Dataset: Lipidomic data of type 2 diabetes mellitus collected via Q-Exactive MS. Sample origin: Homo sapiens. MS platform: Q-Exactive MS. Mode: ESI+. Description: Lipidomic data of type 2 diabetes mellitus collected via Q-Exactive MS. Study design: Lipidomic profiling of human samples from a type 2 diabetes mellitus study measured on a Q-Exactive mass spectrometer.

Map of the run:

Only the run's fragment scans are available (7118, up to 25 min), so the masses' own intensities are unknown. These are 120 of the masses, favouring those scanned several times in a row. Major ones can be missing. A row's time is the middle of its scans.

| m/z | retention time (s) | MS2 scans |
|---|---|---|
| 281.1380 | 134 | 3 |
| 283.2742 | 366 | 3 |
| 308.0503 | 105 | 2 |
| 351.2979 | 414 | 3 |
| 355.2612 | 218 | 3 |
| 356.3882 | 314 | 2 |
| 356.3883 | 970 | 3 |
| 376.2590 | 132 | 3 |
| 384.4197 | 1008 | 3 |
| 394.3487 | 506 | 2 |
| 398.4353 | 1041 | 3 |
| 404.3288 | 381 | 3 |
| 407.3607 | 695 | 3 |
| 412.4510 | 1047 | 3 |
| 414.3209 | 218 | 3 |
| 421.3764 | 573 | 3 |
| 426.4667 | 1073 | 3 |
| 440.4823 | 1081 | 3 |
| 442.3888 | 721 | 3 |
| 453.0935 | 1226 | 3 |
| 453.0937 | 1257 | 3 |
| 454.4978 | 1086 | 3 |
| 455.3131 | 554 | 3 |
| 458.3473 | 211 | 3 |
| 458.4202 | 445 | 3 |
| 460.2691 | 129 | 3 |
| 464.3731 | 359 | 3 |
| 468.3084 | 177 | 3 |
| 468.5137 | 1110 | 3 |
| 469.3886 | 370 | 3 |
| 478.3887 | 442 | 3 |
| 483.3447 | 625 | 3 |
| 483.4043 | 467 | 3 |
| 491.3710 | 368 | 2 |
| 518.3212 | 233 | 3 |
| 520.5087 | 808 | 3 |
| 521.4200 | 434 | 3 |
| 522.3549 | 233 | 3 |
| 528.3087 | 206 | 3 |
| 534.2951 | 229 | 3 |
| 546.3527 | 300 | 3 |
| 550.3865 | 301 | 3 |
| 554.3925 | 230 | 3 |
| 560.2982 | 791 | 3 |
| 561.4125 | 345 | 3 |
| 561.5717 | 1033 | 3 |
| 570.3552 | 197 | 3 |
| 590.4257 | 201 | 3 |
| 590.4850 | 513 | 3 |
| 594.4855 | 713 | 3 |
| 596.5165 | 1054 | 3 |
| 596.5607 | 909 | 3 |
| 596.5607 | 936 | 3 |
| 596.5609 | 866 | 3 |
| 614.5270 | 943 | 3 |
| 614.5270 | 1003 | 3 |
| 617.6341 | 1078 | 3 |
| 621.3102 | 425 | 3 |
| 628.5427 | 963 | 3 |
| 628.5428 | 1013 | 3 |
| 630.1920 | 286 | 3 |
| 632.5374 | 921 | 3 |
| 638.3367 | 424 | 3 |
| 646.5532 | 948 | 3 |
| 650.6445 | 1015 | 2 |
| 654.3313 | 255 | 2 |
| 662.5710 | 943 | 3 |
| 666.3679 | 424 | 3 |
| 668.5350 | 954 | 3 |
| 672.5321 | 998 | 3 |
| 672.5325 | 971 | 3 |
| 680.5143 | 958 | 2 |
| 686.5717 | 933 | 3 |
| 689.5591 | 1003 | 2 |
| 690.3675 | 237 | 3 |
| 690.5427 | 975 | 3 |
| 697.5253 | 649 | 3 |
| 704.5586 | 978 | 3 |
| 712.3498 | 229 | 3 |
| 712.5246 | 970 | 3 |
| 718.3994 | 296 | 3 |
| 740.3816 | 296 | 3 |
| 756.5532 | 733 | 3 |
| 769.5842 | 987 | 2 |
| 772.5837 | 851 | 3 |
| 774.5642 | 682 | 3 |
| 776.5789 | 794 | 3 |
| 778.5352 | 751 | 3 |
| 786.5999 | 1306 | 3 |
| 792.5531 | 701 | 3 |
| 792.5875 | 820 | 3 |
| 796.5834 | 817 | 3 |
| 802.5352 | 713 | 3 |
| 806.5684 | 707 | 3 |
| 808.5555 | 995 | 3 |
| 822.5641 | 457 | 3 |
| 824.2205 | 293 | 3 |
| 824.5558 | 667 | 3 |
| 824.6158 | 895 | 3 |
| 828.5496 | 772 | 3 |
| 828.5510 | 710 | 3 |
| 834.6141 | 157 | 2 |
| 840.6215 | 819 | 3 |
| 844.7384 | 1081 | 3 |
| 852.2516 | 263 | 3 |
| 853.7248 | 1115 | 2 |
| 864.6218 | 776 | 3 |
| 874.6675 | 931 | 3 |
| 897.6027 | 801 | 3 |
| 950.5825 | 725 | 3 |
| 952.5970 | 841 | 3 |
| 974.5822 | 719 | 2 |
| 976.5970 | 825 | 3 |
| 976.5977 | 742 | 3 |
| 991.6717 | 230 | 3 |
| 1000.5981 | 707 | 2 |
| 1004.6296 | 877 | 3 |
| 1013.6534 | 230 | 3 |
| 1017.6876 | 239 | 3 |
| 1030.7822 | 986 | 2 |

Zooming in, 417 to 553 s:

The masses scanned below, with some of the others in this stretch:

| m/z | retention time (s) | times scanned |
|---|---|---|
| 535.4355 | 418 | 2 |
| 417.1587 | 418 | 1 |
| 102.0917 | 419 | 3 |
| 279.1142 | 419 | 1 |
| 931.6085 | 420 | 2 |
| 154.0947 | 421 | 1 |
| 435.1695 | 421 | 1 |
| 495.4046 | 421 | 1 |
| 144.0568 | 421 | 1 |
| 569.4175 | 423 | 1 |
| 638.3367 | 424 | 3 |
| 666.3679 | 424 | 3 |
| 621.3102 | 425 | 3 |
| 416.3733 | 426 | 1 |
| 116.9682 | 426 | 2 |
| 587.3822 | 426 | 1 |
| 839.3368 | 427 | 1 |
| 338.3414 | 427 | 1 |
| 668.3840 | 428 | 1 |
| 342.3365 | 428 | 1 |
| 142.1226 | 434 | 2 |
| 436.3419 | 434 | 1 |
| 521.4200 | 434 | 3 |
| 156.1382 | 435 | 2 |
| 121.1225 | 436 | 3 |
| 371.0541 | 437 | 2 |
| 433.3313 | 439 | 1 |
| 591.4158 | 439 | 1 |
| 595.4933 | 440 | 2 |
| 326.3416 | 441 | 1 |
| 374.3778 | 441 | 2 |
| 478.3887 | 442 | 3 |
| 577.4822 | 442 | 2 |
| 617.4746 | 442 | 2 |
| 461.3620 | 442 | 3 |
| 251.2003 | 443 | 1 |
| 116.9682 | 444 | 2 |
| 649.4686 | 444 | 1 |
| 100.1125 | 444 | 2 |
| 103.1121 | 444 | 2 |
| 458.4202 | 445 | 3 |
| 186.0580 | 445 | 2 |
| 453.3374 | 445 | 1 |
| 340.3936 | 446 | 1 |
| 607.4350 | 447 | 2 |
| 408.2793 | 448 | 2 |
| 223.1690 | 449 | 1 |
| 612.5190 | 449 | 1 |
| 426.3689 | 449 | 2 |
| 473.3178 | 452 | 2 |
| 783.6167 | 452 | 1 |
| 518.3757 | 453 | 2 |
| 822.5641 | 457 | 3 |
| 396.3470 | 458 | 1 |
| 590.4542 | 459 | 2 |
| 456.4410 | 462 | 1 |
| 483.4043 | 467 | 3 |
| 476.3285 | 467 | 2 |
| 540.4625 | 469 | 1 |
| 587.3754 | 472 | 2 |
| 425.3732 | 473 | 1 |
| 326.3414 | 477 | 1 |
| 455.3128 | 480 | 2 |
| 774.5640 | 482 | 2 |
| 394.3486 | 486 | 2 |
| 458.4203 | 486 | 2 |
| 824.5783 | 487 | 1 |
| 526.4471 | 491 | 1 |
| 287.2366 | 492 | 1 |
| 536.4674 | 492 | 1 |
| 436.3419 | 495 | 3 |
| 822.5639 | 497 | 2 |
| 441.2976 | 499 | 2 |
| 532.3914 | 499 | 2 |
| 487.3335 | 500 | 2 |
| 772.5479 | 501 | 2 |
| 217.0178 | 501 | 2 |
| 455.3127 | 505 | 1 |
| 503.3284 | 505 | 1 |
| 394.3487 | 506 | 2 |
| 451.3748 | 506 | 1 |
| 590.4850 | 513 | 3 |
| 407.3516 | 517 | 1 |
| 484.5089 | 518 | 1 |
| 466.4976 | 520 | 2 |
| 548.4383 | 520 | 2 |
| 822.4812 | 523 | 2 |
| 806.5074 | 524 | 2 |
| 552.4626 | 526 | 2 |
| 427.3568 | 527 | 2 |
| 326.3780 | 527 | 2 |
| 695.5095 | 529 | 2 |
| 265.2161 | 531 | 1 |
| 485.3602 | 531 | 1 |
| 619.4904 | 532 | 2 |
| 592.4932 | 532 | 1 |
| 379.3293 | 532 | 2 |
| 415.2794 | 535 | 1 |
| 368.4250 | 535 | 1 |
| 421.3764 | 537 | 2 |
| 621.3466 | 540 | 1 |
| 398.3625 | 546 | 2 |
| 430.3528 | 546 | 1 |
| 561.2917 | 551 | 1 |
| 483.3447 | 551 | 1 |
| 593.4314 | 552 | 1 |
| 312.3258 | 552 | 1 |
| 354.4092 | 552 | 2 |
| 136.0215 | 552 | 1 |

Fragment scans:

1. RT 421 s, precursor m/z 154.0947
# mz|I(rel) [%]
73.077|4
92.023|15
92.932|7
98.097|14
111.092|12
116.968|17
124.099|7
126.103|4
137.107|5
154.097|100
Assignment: Fragments with one fitting formula: 73.077 C3H9N2+. No formula scored well. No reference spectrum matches.

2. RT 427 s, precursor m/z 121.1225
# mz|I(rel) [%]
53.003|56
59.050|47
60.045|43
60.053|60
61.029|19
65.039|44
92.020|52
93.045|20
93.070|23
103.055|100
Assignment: No formula scored well. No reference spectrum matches.

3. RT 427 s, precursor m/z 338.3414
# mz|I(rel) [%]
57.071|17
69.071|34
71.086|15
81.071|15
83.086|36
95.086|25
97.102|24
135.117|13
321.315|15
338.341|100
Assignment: Likely formula C22H43NO ([M+H]+, ion C22H44NO+). Likely class: Fatty Acyls.
Annotated peaks: 57.071: C4H9+ | 69.071: C5H9+ | 71.086: C5H11+ | 81.071: C6H9+ | 83.086: C6H11+ | 95.086: C7H11+ | 97.102: C7H13+ | 135.117: C10H15+ | 338.341: C22H44NO+ (precursor)

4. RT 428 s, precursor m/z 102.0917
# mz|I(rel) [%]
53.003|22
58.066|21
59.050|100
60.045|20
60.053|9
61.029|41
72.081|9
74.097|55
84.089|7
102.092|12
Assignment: Ion formula probably C5H12NO+.
Annotated peaks: 58.066: C3H8N+ | 59.050: C3H7O+ | 60.045: C2H6NO+ | 72.081: C4H10N+ | 74.097: C4H12N+ | 102.092: C5H12NO+ (precursor)

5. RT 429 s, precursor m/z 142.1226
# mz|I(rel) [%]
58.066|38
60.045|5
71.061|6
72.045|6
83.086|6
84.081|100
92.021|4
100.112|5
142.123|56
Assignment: Likely formula C8H15NO ([M+H]+, ion C8H16NO+).
Annotated peaks: 58.066: C3H8N+ | 60.045: C2H6NO+ | 72.045: C3H6NO+ | 83.086: C6H11+ | 84.081: C5H10N+ | 100.112: C6H14N+ | 142.123: C8H16NO+ (precursor)

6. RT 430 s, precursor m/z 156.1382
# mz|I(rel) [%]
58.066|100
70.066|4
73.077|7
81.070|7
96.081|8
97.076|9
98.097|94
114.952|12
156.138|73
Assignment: [M+H]+ of C9H17NO; best candidate, uncertain: Triacetonamine, CC1(C)CC(=O)CC(C)(C)N1.
Chance of each structure for C9H17NO [M+H]+: 66% Triacetonamine, CC1(C)CC(=O)CC(C)(C)N1 | 34% not listed
Annotated peaks: 58.066: C3H8N+ | 81.070: C6H9+ | 96.081: C6H10N+ | 98.097: C6H12N+ | 156.138: C9H18NO+ (precursor)

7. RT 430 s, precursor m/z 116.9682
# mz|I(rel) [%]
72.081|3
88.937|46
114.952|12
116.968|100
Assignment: Likely inorganic or metal-containing ion.

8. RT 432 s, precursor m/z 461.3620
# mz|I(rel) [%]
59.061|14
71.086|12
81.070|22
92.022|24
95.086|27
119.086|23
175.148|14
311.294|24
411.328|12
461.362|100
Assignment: Ion formula probably C29H49O4+.
Annotated peaks: 71.086: C5H11+ | 81.070: C6H9+ | 95.086: C7H11+ | 119.086: C9H11+ | 175.148: C13H19+ | 311.294: C20H39O2+ | 411.328: C28H43O2+ | 461.362: C29H49O4+ (precursor)

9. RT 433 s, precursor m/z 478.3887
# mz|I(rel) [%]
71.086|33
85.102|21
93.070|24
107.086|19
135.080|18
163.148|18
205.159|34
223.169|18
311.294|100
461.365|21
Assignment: Likely formula C29H48O4 ([M+NH4]+, ion C29H52NO4+).
Annotated peaks: 71.086: C5H11+ | 85.102: C6H13+ | 93.070: C7H9+ | 107.086: C8H11+ | 135.080: C9H11O+ | 163.148: C12H19+ | 205.159: C14H21O+ | 223.169: C14H23O2+ | 461.365: C29H49O4+

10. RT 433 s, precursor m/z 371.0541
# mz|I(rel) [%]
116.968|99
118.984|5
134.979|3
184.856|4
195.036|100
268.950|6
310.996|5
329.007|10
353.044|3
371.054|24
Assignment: Likely metal adduct ion.

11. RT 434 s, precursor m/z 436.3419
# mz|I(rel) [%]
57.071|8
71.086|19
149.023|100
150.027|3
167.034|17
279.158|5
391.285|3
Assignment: Likely formula C26H42O4 ([M+NH4]+, ion C26H46NO4+). Likely class: Benzene and substituted derivatives.
Chance of each structure for C26H42O4 [M+NH4]+: 11% Dinonyl phthalate, CCCCCCCCCOC(=O)c1ccccc1C(=O)OCCCCCCCCC | 5% Octyl decyl phthalate, CCCCCCCCCCOC(=O)c1ccccc1C(=O)OCCCCCCCC | 4% 1-O-heptyl 2-O-undecyl benzene-1,2-dicarboxylate, CCCCCCCCCCCOC(=O)c1ccccc1C(=O)OCCCCCCC | 3% bis(2-ethylheptyl) benzene-1,2-dicarboxylate, CCCCCC(CC)COC(=O)c1ccccc1C(=O)OCC(CC)CCCCC | 77% not listed
Annotated peaks: 57.071: C4H9+ | 71.086: C5H11+ | 149.023: C8H5O3+ | 167.034: C8H7O4+

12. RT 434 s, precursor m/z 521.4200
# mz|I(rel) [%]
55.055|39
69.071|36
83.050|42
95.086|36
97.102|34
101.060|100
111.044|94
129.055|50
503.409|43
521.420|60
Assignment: Fragments with one fitting formula: 129.055 C6H9O3+, 111.044 C6H7O2+, 101.060 C5H9O2+, 97.102 C7H13+, 95.086 C7H11+, 83.050 C5H7O+. No formula scored well. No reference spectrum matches.

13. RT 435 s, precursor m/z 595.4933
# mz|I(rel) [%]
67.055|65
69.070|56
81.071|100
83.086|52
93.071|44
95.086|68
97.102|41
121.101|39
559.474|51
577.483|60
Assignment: Ion formula probably C36H67O6+.
Annotated peaks: 67.055: C5H7+ | 69.070: C5H9+ | 81.071: C6H9+ | 83.086: C6H11+ | 93.071: C7H9+ | 95.086: C7H11+ | 97.102: C7H13+ | 121.101: C9H13+ | 559.474: C36H63O4+ | 577.483: C36H65O5+

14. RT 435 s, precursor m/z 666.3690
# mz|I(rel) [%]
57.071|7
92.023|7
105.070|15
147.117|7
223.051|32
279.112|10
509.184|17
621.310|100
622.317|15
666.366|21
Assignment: Fragments with one fitting formula: 147.117 C11H15+, 105.070 C8H9+. No formula scored well. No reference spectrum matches.

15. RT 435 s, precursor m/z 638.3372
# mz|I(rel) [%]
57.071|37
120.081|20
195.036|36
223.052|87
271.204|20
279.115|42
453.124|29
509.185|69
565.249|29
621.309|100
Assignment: Composition C33H54NO7P2+; not identified further.
Annotated peaks: 57.071: C4H9+ | 223.052: C11H12O3P+ | 279.115: C15H20O3P+ | 453.124: C21H27O7P2+ | 509.185: C25H35O7P2+ | 565.249: C29H43O7P2+

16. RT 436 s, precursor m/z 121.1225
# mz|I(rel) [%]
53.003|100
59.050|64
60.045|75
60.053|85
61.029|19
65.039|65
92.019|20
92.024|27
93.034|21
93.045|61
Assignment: No formula scored well. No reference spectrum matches.

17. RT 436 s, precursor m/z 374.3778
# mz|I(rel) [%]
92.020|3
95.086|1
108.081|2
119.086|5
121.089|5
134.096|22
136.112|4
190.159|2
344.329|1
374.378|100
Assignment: Composition C26H48N+; not identified further.
Annotated peaks: 95.086: C7H11+ | 108.081: C7H10N+ | 119.086: C9H11+ | 121.089: C8H11N+• | 134.096: C9H12N+ | 136.112: C9H14N+ | 190.159: C13H20N+ | 374.378: C26H48N+ (precursor)

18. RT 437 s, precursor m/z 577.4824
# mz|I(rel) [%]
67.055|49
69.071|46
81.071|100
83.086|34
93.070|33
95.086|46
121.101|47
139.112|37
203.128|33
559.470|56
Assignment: Tentatively the lipid FA 36:3;O4 (C36H66O6, [M+H-H2O]+).
Annotated peaks: 67.055: C5H7+ | 69.071: C5H9+ | 81.071: C6H9+ | 83.086: C6H11+ | 93.070: C7H9+ | 95.086: C7H11+ | 121.101: C9H13+ | 139.112: C9H15O+ | 203.128: C10H19O4+

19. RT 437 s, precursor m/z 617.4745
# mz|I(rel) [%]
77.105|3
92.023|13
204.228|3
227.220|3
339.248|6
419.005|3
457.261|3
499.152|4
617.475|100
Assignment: Ion formula probably C36H66NaO6+. This scan alone may not settle the call.

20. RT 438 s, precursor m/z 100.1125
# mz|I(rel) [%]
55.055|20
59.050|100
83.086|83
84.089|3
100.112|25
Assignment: Composition C6H14N+; not identified further.
Annotated peaks: 55.055: C4H7+ | 83.086: C6H11+ | 100.112: C6H14N+ (precursor)

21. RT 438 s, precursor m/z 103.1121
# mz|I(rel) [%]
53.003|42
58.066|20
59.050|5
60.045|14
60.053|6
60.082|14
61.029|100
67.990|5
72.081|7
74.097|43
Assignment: Fragments with one fitting formula: 74.097 C4H12N+, 72.081 C4H10N+. No formula scored well. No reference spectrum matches.

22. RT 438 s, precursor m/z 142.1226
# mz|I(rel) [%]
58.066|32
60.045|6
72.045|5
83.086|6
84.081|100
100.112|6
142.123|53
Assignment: Likely formula C8H15NO ([M+H]+, ion C8H16NO+).
Annotated peaks: 58.066: C3H8N+ | 60.045: C2H6NO+ | 72.045: C3H6NO+ | 83.086: C6H11+ | 84.081: C5H10N+ | 100.112: C6H14N+ | 142.123: C8H16NO+ (precursor)

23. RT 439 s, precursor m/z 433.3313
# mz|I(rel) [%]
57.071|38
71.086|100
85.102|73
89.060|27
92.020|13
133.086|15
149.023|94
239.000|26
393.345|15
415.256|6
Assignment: Likely formula C27H44O4 ([M+H]+, ion C27H45O4+). Likely class: Benzene and substituted derivatives.
Chance of each structure for C27H44O4 [M+H]+: 14% CC(C)CCCCCCCOC(=O)c1ccccc1C(=O)OCCCCCCC(C)C | 9% 2-O-decyl 1-O-nonyl benzene-1,2-dicarboxylate, CCCCCCCCCCOC(=O)c1ccccc1C(=O)OCCCCCCCCC | 77% not listed
Annotated peaks: 57.071: C4H9+ | 71.086: C5H11+ | 85.102: C6H13+ | 149.023: C8H5O3+

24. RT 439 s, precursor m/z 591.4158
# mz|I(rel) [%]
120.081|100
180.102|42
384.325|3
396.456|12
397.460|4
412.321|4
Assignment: Likely formula C37H54N2O4 ([M+H]+, ion C37H55N2O4+). Likely class: Carboxylic acids and derivatives.
Chance of each structure for C37H54N2O4 [M+H]+: 17% CCCCCCCCC=CCCCCCCCC(=O)NC(Cc1ccccc1)C(=O)NC(Cc1ccccc1)C(=O)OC (in silico) | 83% not listed
Annotated peaks: 120.081: C8H10N+ | 180.102: C10H14NO2+

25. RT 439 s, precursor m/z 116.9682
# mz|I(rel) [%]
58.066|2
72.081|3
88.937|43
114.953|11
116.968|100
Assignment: Likely inorganic or metal-containing ion.

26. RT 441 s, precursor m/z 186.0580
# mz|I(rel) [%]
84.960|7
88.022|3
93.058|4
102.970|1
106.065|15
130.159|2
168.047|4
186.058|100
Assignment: Ion formula probably C8H12NO2S+.
Annotated peaks: 88.022: C3H6NS+ | 93.058: C6H7N+• | 106.065: C7H8N+ | 168.047: C8H10NOS+ | 186.058: C8H12NO2S+ (precursor)

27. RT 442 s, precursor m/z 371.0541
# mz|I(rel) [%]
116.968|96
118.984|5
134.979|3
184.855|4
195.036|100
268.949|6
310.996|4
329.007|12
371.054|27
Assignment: Likely metal adduct ion.

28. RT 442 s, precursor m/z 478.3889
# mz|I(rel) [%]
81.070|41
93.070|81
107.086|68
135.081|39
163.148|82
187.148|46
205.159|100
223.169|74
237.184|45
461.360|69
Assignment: Ion formula probably C29H52NO4+.
Annotated peaks: 81.070: C6H9+ | 93.070: C7H9+ | 107.086: C8H11+ | 135.081: C9H11O+ | 163.148: C12H19+ | 187.148: C14H19+ | 205.159: C14H21O+

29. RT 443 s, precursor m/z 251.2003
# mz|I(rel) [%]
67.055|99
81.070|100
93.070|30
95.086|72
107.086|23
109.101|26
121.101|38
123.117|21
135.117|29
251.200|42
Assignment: Composition C16H27O2+; not identified further. Likely class: Fatty Acyls.
Annotated peaks: 67.055: C5H7+ | 81.070: C6H9+ | 93.070: C7H9+ | 95.086: C7H11+ | 107.086: C8H11+ | 109.101: C8H13+ | 121.101: C9H13+ | 123.117: C9H15+ | 135.117: C10H15+ | 251.200: C16H27O2+ (precursor)

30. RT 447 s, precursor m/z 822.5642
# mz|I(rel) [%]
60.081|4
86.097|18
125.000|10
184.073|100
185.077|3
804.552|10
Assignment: Likely formula C46H80NO9P ([M+H]+, ion C46H81NO9P+). Likely class: Glycerophospholipids.
Annotated peaks: 86.097: C5H12N+ | 125.000: C2H6O4P+ | 184.073: C5H15NO4P+

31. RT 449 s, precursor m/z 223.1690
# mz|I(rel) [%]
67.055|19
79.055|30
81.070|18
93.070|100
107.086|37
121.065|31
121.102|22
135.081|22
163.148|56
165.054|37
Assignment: Composition C14H23O2+; not identified further.
Annotated peaks: 67.055: C5H7+ | 79.055: C6H7+ | 81.070: C6H9+ | 93.070: C7H9+ | 107.086: C8H11+ | 121.065: C8H9O+ | 121.102: C9H13+ | 135.081: C9H11O+ | 163.148: C12H19+

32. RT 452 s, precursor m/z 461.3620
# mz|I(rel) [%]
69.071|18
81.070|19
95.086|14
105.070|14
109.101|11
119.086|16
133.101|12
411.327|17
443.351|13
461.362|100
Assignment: Composition C29H49O4+; not identified further.
Annotated peaks: 69.071: C5H9+ | 81.070: C6H9+ | 95.086: C7H11+ | 105.070: C8H9+ | 109.101: C8H13+ | 119.086: C9H11+ | 133.101: C10H13+ | 411.327: C28H43O2+ | 461.362: C29H49O4+ (precursor)

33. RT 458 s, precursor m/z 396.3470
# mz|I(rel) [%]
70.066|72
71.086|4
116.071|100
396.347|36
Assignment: Likely formula C24H45NO3 ([M+H]+, ion C24H46NO3+). Likely class: Carboxylic acids and derivatives.
Chance of each structure for C24H45NO3 [M+H]+: 21% 1-nonadecanoylpyrrolidine-2-carboxylic acid, CCCCCCCCCCCCCCCCCCC(=O)N1CCCC1C(=O)O (in silico) | 79% not listed
Annotated peaks: 70.066: C4H8N+ | 116.071: C5H10NO2+ | 396.347: C24H46NO3+ (precursor)

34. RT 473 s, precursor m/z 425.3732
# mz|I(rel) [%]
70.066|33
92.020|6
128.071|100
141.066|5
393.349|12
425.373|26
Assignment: Likely formula C25H48N2O3 ([M+H]+, ion C25H49N2O3+). Likely class: Carboxylic acids and derivatives.
Chance of each structure for C25H48N2O3 [M+H]+: 16% CCCCCCCCCCCCCCCCCCNC(=O)C1CCCN1C(=O)OC (in silico) | 84% not listed
Annotated peaks: 70.066: C4H8N+ | 128.071: C6H10NO2+ | 141.066: C6H9N2O2+ | 393.349: C24H45N2O2+ | 425.373: C25H49N2O3+ (precursor)

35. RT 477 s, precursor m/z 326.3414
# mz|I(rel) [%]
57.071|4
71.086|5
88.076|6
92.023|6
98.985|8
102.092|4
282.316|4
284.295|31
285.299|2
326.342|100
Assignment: Likely formula C21H43NO ([M+H]+, ion C21H44NO+). Likely class: Fatty Acyls.
Chance of each structure for C21H43NO [M+H]+: 44% N-propan-2-yloctadecanamide, CCCCCCCCCCCCCCCCCC(=O)NC(C)C | 3% 16-methyl-N-propan-2-ylheptadecanamide, CC(C)CCCCCCCCCCCCCCC(=O)NC(C)C | 53% not listed
Annotated peaks: 57.071: C4H9+ | 71.086: C5H11+ | 88.076: C4H10NO+ | 102.092: C5H12NO+ | 282.316: C19H40N+ | 284.295: C18H38NO+ | 326.342: C21H44NO+ (precursor)

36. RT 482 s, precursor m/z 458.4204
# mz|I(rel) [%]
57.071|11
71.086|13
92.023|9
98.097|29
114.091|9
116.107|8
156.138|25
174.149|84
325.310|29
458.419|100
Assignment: Composition C27H56NO4+; not identified further. Likely class: Fatty Acyls.
Annotated peaks: 57.071: C4H9+ | 71.086: C5H11+ | 98.097: C6H12N+ | 114.091: C6H12NO+ | 116.107: C6H14NO+ | 156.138: C9H18NO+ | 174.149: C9H20NO2+ | 458.419: C27H56NO4+ (precursor)

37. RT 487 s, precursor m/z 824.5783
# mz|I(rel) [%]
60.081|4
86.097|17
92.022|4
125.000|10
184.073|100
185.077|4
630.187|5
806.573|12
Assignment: [M+H]+ of PC 38:5;O, C46H82NO9P.
Annotated peaks: 60.081: C3H10N+ | 86.097: C5H12N+ | 125.000: C2H6O4P+ | 184.073: C5H15NO4P+ | 806.573: C46H81NO8P+

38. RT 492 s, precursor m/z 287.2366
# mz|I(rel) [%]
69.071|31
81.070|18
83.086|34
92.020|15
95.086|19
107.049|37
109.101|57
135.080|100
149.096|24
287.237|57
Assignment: Composition C20H31O+; not identified further.
Annotated peaks: 69.071: C5H9+ | 81.070: C6H9+ | 83.086: C6H11+ | 95.086: C7H11+ | 107.049: C7H7O+ | 109.101: C8H13+ | 135.080: C9H11O+ | 149.096: C10H13O+ | 287.237: C20H31O+ (precursor)

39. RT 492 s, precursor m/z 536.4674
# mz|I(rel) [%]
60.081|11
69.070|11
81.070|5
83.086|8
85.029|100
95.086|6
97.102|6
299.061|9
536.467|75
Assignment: [M+H]+ of CAR 26:2, C33H61NO4.
Annotated peaks: 60.081: C3H10N+ | 69.070: C5H9+ | 81.070: C6H9+ | 83.086: C6H11+ | 85.029: C4H5O2+ | 95.086: C7H11+ | 97.102: C7H13+ | 536.467: C33H62NO4+ (precursor)

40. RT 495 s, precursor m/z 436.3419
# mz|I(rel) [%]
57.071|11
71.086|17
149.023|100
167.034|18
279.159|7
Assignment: Likely formula C26H42O4 ([M+NH4]+, ion C26H46NO4+). Likely class: Benzene and substituted derivatives.
Chance of each structure for C26H42O4 [M+NH4]+: 11% Dinonyl phthalate, CCCCCCCCCOC(=O)c1ccccc1C(=O)OCCCCCCCCC | 5% Octyl decyl phthalate, CCCCCCCCCCOC(=O)c1ccccc1C(=O)OCCCCCCCC | 4% 1-O-heptyl 2-O-undecyl benzene-1,2-dicarboxylate, CCCCCCCCCCCOC(=O)c1ccccc1C(=O)OCCCCCCC | 3% bis(2-ethylheptyl) benzene-1,2-dicarboxylate, CCCCCC(CC)COC(=O)c1ccccc1C(=O)OCC(CC)CCCCC | 77% not listed
Annotated peaks: 57.071: C4H9+ | 71.086: C5H11+ | 149.023: C8H5O3+ | 167.034: C8H7O4+

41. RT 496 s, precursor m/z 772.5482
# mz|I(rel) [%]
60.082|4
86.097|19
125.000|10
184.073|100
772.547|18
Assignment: Likely the lipid PC 34:3;O (C42H78NO9P, [M+H]+).
Annotated peaks: 60.082: C3H10N+ | 86.097: C5H12N+ | 125.000: C2H6O4P+ | 184.073: C5H15NO4P+ | 772.547: C42H79NO9P+ (precursor)

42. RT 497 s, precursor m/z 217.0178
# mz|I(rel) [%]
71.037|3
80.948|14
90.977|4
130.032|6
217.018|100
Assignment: Likely inorganic or metal-containing ion. This scan alone may not settle the call.

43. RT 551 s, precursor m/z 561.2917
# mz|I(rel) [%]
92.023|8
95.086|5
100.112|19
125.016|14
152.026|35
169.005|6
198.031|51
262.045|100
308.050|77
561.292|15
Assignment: Fragments with one fitting formula: 100.112 C6H14N+, 95.086 C7H11+. No formula scored well. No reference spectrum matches.

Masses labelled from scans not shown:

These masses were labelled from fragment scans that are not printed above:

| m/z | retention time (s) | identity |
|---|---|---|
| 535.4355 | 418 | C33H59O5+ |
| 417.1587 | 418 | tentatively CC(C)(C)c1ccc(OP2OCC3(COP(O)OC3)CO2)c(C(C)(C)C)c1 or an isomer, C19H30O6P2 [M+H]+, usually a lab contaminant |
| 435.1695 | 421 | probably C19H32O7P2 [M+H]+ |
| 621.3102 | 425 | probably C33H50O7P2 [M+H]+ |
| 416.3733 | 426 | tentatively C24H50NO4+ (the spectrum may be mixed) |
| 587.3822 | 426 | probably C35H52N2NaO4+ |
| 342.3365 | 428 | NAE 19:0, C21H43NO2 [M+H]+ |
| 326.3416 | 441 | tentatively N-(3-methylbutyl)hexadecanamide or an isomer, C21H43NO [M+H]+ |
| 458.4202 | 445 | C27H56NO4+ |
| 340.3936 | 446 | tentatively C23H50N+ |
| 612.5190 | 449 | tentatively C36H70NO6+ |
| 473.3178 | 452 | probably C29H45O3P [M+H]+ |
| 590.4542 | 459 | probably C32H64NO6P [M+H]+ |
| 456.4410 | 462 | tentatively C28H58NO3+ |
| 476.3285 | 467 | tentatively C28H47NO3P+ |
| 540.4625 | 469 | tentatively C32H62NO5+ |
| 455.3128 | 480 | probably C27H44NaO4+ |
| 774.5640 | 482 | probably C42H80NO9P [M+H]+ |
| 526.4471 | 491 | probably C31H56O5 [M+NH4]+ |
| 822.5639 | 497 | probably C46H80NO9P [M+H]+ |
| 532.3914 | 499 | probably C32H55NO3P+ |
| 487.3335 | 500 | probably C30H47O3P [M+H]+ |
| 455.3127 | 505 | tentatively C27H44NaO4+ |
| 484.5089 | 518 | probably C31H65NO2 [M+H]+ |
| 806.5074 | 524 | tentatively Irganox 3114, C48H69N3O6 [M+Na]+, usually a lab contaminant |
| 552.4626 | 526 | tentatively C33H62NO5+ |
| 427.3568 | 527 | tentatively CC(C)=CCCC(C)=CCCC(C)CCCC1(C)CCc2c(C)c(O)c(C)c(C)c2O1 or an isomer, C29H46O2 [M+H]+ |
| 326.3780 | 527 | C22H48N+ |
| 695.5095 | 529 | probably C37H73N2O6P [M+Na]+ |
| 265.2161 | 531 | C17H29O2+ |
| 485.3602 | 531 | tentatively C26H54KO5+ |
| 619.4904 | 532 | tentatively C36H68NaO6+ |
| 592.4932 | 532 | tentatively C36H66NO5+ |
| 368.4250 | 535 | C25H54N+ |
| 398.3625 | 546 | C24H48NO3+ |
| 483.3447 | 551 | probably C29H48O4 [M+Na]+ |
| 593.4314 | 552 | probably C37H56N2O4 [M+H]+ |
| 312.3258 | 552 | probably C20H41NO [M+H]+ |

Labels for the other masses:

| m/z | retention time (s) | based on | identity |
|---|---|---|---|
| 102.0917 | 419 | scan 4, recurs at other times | tentatively C5H12NO+ (perhaps background, or a peak's tail) |
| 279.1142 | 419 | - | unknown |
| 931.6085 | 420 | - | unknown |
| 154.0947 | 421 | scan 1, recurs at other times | unknown (perhaps background, or a peak's tail) |
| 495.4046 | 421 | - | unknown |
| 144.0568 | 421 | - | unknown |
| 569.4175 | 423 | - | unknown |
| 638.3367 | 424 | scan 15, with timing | probably [M+NH4]+ of the molecule that gives 621.3102 (C33H50O7P2) |
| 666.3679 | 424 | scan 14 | unknown |
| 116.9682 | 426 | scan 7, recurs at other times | probably an inorganic or metal-containing ion (perhaps background, or a peak's tail) |
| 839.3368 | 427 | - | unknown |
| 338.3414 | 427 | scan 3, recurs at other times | probably C22H43NO [M+H]+ (perhaps background, or a peak's tail) |
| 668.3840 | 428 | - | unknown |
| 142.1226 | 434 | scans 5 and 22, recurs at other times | probably C8H15NO [M+H]+ (perhaps background, or a peak's tail) |
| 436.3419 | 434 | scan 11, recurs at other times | probably C26H42O4 [M+NH4]+ (perhaps background, or a peak's tail) |
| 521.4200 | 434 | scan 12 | unknown |
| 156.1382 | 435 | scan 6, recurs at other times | tentatively Triacetonamine, C9H17NO [M+H]+, usually a lab contaminant (perhaps background, or a peak's tail) |
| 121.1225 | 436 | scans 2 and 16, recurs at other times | unknown (perhaps background, or a peak's tail) |
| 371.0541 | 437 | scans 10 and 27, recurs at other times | probably a metal adduct ion (perhaps background, or a peak's tail) |
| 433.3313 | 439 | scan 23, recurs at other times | probably C27H44O4 [M+H]+ (perhaps background, or a peak's tail) |
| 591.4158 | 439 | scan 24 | probably C37H54N2O4 [M+H]+ |
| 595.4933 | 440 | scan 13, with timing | probably [M+H]+ of the molecule that gives 577.4822 (tentatively FA 36:3;O4) |
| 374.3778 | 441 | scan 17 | C26H48N+ |
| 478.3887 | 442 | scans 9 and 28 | probably C29H48O4 [M+NH4]+ |
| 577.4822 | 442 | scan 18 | tentatively FA 36:3;O4, C36H66O6 [M+H-H2O]+ |
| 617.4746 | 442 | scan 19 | tentatively C36H66NaO6+ |
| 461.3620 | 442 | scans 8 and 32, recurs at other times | tentatively C29H49O4+ (perhaps background, or a peak's tail) |
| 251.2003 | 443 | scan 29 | C16H27O2+ |
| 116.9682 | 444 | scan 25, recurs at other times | probably an inorganic or metal-containing ion (perhaps background, or a peak's tail) |
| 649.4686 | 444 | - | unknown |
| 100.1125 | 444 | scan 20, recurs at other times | C6H14N+ (perhaps background, or a peak's tail) |
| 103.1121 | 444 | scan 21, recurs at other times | unknown (perhaps background, or a peak's tail) |
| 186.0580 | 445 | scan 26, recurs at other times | tentatively C8H12NO2S+ (perhaps background, or a peak's tail) |
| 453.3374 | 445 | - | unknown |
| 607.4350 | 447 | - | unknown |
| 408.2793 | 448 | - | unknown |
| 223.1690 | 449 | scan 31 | C14H23O2+ |
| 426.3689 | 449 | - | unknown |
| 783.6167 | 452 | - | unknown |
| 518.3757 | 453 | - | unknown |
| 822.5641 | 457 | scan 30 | probably C46H80NO9P [M+H]+ |
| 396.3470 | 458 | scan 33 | probably C24H45NO3 [M+H]+ |
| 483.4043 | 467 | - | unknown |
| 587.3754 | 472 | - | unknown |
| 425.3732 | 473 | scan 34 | probably C25H48N2O3 [M+H]+ |
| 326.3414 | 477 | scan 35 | probably C21H43NO [M+H]+ |
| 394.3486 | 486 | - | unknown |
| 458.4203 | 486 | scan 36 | C27H56NO4+ |
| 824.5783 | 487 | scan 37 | PC 38:5;O, C46H82NO9P [M+H]+ |
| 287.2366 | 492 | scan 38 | C20H31O+ |
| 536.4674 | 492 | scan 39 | CAR 26:2, C33H61NO4 [M+H]+ |
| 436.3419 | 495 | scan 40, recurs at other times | probably C26H42O4 [M+NH4]+ (perhaps background, or a peak's tail) |
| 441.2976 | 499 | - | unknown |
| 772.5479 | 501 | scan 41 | likely PC 34:3;O, C42H78NO9P [M+H]+ |
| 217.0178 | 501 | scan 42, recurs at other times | probably an inorganic or metal-containing ion (perhaps background, or a peak's tail) |
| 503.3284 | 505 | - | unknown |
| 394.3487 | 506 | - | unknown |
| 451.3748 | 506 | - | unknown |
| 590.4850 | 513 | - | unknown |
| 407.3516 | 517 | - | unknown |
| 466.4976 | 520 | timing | probably [M+H-H2O]+ of the molecule that gives 484.5089 (C31H65NO2) |
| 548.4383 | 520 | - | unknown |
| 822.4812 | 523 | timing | probably [M+K]+ of the molecule that gives 806.5074 (tentatively Irganox 3114), usually a lab contaminant |
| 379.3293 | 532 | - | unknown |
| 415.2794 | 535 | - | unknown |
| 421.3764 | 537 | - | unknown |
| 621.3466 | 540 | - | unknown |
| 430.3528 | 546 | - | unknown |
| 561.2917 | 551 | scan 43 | unknown |
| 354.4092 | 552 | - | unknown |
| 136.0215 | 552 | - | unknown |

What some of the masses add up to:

- At 425 s, 2 masses probably come from one molecule, C33H50O7P2: 621.3102 [M+H]+ and 638.3367 [M+NH4]+.
- At 442 s, 2 masses probably come from one molecule, tentatively FA 36:3;O4 (C36H66O6): 577.4822 [M+H-H2O]+ and 595.4933 [M+H]+.
- At 518 s, 2 masses probably come from one molecule, C31H65NO2: 484.5089 [M+H]+ and 466.4976 [M+H-H2O]+.
- At 524 s, 2 masses probably come from one molecule, tentatively Irganox 3114 (C48H69N3O6), usually a lab contaminant: 806.5074 [M+Na]+ and 822.4812 [M+K]+.